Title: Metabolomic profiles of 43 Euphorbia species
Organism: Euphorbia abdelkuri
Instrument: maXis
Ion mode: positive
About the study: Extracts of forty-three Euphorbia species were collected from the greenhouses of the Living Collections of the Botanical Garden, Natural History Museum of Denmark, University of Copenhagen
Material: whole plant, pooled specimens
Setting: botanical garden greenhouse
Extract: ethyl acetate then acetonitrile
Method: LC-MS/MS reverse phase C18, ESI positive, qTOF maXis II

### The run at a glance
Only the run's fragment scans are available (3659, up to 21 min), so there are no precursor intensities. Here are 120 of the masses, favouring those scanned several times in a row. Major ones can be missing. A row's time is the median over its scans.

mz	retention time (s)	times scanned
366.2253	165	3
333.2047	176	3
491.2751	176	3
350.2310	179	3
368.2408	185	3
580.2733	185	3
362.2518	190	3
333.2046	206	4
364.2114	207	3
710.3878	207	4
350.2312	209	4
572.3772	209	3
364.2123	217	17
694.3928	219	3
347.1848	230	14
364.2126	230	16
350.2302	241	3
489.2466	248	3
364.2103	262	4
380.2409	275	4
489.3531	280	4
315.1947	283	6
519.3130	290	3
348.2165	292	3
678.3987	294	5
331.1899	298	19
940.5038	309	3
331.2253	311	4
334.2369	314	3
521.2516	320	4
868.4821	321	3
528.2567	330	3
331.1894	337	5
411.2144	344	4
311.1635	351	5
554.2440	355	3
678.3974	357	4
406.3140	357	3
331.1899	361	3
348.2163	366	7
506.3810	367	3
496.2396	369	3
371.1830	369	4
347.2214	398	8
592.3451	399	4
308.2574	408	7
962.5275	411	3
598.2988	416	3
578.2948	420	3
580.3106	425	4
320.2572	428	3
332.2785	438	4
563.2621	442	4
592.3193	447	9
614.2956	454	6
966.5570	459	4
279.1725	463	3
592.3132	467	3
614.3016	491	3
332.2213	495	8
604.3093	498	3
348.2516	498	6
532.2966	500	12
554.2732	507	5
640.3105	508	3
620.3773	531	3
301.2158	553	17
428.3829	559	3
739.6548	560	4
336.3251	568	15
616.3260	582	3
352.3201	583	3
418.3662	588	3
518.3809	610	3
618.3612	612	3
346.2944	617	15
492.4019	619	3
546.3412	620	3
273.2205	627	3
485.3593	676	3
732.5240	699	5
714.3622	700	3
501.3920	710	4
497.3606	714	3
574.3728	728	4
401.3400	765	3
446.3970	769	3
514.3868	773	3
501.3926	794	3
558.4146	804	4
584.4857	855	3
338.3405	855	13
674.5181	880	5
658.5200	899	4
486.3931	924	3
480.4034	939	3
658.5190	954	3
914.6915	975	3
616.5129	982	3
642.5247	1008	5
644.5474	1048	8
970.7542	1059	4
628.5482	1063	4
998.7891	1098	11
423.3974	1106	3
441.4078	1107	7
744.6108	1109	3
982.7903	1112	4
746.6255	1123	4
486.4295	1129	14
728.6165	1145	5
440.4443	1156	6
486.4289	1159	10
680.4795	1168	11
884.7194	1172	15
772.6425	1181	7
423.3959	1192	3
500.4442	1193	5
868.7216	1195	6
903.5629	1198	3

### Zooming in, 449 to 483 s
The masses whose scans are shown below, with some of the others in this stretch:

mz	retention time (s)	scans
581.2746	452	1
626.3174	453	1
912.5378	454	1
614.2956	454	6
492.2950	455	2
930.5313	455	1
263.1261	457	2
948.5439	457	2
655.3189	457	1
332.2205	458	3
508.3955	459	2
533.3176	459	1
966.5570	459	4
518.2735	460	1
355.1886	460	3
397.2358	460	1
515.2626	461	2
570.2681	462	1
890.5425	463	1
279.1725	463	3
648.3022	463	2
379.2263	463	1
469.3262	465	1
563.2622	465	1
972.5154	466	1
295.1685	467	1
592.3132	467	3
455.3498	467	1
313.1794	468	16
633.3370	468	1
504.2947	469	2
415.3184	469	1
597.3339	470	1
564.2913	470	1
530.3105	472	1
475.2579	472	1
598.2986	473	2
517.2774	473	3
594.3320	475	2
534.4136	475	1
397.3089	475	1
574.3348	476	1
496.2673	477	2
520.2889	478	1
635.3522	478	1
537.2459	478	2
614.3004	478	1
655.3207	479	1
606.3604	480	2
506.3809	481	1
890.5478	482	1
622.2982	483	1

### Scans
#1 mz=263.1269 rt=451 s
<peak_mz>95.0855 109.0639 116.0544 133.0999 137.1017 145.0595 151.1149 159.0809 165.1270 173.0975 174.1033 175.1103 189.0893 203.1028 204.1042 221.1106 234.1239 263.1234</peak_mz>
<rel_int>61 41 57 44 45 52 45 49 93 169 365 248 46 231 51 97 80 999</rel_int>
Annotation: Low-mass fragments fit 165.1270 C11H17O+, 133.0999 C10H13+, 95.0855 C7H11+.

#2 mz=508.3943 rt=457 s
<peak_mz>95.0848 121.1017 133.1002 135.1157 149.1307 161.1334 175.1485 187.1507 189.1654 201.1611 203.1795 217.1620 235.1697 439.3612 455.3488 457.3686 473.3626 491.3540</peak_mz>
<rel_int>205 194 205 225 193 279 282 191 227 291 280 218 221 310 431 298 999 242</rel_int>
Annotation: Low-mass fragments fit 135.1157 C10H15+, 133.1002 C10H13+, 95.0848 C7H11+.

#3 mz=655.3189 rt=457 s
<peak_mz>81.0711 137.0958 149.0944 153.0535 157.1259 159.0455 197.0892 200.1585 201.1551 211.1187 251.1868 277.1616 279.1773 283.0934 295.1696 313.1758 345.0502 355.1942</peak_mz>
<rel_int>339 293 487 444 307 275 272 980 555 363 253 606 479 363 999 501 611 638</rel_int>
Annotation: Best ion formula, uncertain: C35H47N2O10+. This ion alone may not settle the call.

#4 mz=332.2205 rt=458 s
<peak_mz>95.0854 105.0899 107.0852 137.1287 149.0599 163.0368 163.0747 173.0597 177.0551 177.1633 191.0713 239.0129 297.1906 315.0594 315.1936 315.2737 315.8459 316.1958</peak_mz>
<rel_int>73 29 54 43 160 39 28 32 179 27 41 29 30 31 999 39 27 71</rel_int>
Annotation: C20H30NO3+; most likely C20H26O3 as [M+NH4]+. No structure assigned.
Assigned peaks:
95.0854 = C7H11+
107.0852 = C8H11+
315.1936 = C20H27O3+ loss of NH3

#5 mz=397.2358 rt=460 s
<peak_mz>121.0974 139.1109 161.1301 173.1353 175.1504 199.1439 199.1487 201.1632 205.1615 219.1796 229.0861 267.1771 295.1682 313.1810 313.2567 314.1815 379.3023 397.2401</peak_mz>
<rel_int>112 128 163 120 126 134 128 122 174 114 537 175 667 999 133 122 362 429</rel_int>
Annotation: Best ion formula, uncertain: C25H33O4+.

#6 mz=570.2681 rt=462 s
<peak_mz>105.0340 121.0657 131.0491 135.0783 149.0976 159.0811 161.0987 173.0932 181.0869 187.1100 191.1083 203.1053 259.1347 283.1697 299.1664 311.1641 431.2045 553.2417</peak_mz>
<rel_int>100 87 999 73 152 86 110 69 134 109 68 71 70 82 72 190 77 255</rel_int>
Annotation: Losses from the precursor: NH3 to 553.2417.

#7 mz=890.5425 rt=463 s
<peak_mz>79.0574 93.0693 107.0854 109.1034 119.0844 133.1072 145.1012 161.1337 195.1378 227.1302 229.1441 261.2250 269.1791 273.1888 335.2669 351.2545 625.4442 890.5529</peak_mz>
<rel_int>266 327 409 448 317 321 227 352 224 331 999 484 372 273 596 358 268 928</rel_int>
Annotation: Low-mass fragments fit 119.0844 C9H11+, 107.0854 C8H11+, 93.0693 C7H9+.

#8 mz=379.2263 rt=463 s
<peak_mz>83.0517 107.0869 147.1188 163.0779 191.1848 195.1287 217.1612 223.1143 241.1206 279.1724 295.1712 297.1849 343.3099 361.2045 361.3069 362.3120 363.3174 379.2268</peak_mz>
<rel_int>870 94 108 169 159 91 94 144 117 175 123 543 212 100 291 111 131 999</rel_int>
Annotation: No annotation.

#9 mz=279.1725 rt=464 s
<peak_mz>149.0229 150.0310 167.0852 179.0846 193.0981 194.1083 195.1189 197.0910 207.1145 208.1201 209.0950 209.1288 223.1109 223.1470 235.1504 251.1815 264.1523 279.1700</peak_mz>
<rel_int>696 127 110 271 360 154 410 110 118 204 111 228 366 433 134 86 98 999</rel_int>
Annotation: Losses from the precursor: C4H8 to 223.1109. Low-mass fragments fit 167.0852 C13H11+.

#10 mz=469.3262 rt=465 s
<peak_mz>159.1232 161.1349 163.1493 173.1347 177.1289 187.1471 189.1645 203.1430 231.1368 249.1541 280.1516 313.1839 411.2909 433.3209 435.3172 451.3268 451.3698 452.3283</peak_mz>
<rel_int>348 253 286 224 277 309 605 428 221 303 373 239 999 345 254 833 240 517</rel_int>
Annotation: Low-mass fragments fit 159.1232 C6H15N4O+.

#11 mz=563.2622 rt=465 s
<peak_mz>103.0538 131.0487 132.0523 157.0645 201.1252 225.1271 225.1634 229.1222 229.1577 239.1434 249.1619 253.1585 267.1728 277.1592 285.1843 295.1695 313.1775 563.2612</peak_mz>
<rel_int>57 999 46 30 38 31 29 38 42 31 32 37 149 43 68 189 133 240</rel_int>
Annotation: Composition C33H39O8+; not identified further.
Assigned peaks:
103.0538 = C8H7+
131.0487 = C9H7O+
229.1577 = C16H21O+
267.1728 = C19H23O+
285.1843 = C19H25O2+
313.1775 = C20H25O3+
563.2612 = precursor

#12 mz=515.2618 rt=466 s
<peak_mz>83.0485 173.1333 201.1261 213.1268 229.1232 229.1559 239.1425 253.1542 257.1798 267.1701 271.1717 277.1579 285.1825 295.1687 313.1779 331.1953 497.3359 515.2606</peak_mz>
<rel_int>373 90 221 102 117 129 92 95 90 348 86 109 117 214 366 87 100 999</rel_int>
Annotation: Best ion formula, uncertain: C29H39O8+.

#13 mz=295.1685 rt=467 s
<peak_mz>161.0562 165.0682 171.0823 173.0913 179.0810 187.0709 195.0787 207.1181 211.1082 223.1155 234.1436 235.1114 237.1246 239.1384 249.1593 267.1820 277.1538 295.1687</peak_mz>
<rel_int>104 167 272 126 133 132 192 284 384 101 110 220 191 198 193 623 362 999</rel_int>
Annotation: Best ion formula, uncertain: C20H23O2+. This ion alone may not settle the call.

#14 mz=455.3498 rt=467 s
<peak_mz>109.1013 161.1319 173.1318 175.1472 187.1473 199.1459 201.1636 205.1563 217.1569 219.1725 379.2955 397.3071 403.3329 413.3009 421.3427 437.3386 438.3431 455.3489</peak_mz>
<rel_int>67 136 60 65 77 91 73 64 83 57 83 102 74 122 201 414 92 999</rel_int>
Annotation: Composition C30H47O3+; not identified further.
Assigned peaks:
109.1013 = C8H13+
161.1319 = C12H17+
173.1318 = C13H17+
175.1472 = C13H19+
187.1473 = C14H19+
199.1459 = C15H19+
217.1569 = C15H21O+
219.1725 = C15H23O+
379.2955 = C27H39O+ loss of C3H8O2
397.3071 = C27H41O2+ loss of C3H6O
413.3009 = C27H41O3+ loss of C3H6
437.3386 = C30H45O2+ loss of H2O
455.3489 = precursor

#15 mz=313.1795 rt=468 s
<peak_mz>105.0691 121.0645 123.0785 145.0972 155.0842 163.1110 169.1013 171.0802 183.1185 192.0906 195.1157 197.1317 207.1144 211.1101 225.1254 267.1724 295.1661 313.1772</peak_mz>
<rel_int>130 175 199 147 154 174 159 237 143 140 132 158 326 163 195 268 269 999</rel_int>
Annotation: Best ion formula, uncertain: C20H25O3+.
Assigned peaks:
105.0691 = C8H9+
121.0645 = C8H9O+ loss of C12H16O2
155.0842 = C12H11+ loss of C8H14O3
163.1110 = C11H15O+ loss of C9H10O2
171.0802 = C12H11O+ loss of C8H14O2
195.1157 = C15H15+ loss of C5H10O3
197.1317 = C15H17+ loss of C5H8O3
211.1101 = C15H15O+ loss of C5H10O2
225.1254 = C16H17O+ loss of C4H8O2
267.1724 = C19H23O+ loss of CH2O2
295.1661 = C20H23O2+ loss of H2O
313.1772 = precursor

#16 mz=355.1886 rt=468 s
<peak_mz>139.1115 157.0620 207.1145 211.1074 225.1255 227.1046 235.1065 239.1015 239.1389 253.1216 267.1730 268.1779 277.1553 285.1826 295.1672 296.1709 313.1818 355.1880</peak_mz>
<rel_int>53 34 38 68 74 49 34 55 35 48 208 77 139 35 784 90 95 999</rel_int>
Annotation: Composition C22H27O4+; not identified further.
Assigned peaks:
139.1115 = C9H15O+
207.1145 = C16H15+ loss of C6H12O4
225.1255 = C16H17O+ loss of C6H10O3
227.1046 = C15H15O2+ loss of C7H12O2
253.1216 = C17H17O2+ loss of C5H10O2
267.1730 = C19H23O+ loss of C3H4O3
285.1826 = C19H25O2+ loss of C3H2O2
295.1672 = C20H23O2+ loss of C2H4O2
355.1880 = precursor

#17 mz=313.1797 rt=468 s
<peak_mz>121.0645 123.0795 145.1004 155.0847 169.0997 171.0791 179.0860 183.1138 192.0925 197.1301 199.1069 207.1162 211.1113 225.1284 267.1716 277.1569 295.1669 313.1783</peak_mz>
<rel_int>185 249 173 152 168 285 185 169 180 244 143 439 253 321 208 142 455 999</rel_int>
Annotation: Best ion formula, uncertain: C20H25O3+.
Assigned peaks:
121.0645 = C8H9O+ loss of C12H16O2
123.0795 = C8H11O+ loss of C12H14O2
145.1004 = C11H13+ loss of C9H12O3
155.0847 = C12H11+ loss of C8H14O3
169.0997 = C13H13+ loss of C7H12O3
171.0791 = C12H11O+ loss of C8H14O2
192.0925 = C15H12+•
207.1162 = C16H15+ loss of C4H10O3
211.1113 = C15H15O+ loss of C5H10O2
267.1716 = C19H23O+ loss of CH2O2
277.1569 = C20H21O+ loss of 2 H2O
295.1669 = C20H23O2+ loss of H2O
313.1783 = precursor

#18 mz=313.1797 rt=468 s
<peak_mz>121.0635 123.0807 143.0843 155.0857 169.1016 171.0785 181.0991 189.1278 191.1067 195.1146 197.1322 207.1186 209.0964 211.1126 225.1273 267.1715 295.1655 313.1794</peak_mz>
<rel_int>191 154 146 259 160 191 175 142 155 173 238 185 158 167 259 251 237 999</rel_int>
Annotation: Best ion formula, uncertain: C20H25O3+.

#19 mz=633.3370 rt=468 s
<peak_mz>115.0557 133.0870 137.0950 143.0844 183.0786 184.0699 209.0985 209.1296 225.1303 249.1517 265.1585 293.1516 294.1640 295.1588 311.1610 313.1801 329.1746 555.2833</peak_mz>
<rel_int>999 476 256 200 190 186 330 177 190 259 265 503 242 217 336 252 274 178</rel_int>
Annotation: Low-mass fragments fit 143.0844 C11H11+.

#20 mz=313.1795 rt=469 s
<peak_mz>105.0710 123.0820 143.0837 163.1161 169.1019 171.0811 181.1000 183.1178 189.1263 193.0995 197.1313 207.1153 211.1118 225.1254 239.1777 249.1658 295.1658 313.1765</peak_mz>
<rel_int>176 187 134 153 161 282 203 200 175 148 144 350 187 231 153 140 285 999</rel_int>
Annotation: Best ion formula, uncertain: C20H25O3+. This scan alone may not settle the call.
Assigned peaks:
143.0837 = C11H11+ loss of C9H14O3
181.1000 = C14H13+ loss of C6H12O3
189.1263 = C13H17O+ loss of C7H8O2
193.0995 = C15H13+ loss of C5H12O3
197.1313 = C15H17+ loss of C5H8O3
207.1153 = C16H15+ loss of C4H10O3
225.1254 = C16H17O+ loss of C4H8O2
239.1777 = C18H23+ loss of C2H2O3
313.1765 = precursor

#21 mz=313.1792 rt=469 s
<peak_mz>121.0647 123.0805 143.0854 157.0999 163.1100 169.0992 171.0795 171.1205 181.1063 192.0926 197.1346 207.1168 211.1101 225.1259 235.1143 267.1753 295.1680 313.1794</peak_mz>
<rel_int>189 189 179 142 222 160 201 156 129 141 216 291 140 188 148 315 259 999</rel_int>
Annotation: Best ion formula, uncertain: C20H25O3+. This scan alone may not settle the call.
Assigned peaks:
121.0647 = C8H9O+ loss of C12H16O2
123.0805 = C8H11O+ loss of C12H14O2
143.0854 = C11H11+ loss of C9H14O3
157.0999 = C12H13+ loss of C8H12O3
163.1100 = C11H15O+ loss of C9H10O2
169.0992 = C13H13+ loss of C7H12O3
171.0795 = C12H11O+ loss of C8H14O2
192.0926 = C15H12+•
211.1101 = C15H15O+ loss of C5H10O2
225.1259 = C16H17O+ loss of C4H8O2
295.1680 = C20H23O2+ loss of H2O
313.1794 = precursor

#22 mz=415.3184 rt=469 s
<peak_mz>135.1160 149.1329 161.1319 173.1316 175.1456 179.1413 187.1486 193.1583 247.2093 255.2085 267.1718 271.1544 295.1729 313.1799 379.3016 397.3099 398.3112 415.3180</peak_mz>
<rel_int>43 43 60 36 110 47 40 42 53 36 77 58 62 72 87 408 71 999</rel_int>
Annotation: Low-mass fragments fit 173.1316 C13H17+, 161.1319 C12H17+, 135.1160 C10H15+.

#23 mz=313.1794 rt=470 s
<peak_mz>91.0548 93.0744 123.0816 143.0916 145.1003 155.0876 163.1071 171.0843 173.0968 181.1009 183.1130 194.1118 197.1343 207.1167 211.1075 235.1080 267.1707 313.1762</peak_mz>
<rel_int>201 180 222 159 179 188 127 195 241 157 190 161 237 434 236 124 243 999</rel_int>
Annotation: Best ion formula, uncertain: C20H25O3+. This scan alone may not settle the call.

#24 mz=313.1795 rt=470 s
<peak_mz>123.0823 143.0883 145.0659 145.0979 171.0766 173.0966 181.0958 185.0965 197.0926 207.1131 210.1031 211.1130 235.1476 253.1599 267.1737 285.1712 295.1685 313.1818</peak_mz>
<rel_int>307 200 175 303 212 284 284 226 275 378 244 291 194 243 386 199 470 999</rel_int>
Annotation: Losses from the precursor: H2O to 295.1685, CH2O2 to 267.1737.

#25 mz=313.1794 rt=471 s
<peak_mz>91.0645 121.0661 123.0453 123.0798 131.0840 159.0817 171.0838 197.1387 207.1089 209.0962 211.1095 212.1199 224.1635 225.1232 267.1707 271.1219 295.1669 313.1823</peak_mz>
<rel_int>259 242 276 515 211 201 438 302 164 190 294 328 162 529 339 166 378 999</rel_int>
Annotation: Low-mass fragments fit 131.0840 C10H11+, 123.0798 C8H11O+.

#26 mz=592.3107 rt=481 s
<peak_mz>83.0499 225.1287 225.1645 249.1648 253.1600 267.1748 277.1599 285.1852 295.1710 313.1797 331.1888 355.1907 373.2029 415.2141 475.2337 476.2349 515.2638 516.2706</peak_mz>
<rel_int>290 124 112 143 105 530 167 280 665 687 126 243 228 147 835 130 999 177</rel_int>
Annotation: Composition C31H46NO10+; not identified further.

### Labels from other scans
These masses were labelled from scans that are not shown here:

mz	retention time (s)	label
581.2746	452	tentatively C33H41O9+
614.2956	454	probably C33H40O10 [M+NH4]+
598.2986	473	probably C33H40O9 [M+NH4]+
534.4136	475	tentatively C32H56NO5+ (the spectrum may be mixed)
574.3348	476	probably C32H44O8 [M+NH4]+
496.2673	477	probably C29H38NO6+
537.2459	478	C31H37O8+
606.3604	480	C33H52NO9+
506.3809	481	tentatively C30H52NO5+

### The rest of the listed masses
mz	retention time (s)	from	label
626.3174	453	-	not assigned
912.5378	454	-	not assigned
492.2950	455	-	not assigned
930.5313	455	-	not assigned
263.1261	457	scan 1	not assigned
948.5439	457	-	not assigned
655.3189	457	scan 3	tentatively C35H47N2O10+
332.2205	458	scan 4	probably C20H26O3 [M+NH4]+
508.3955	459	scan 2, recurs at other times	not assigned (perhaps background, or a peak's tail)
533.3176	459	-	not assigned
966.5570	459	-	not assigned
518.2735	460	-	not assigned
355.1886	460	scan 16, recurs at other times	C22H27O4+ (perhaps background, or a peak's tail)
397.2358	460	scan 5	tentatively C25H33O4+
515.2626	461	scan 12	tentatively C29H39O8+
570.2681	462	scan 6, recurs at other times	not assigned (perhaps background, or a peak's tail)
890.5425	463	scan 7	not assigned
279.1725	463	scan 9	not assigned
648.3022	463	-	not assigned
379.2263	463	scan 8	not assigned
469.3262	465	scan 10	not assigned
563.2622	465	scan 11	C33H39O8+
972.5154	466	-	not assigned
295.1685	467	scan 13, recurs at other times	tentatively C20H23O2+ (perhaps background, or a peak's tail)
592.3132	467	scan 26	probably C31H46NO10+
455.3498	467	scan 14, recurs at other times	C30H47O3+ (perhaps background, or a peak's tail)
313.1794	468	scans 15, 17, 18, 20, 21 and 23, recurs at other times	tentatively C20H25O3+ (perhaps background, or a peak's tail)
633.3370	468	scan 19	not assigned
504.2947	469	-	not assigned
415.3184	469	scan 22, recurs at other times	not assigned (perhaps background, or a peak's tail)
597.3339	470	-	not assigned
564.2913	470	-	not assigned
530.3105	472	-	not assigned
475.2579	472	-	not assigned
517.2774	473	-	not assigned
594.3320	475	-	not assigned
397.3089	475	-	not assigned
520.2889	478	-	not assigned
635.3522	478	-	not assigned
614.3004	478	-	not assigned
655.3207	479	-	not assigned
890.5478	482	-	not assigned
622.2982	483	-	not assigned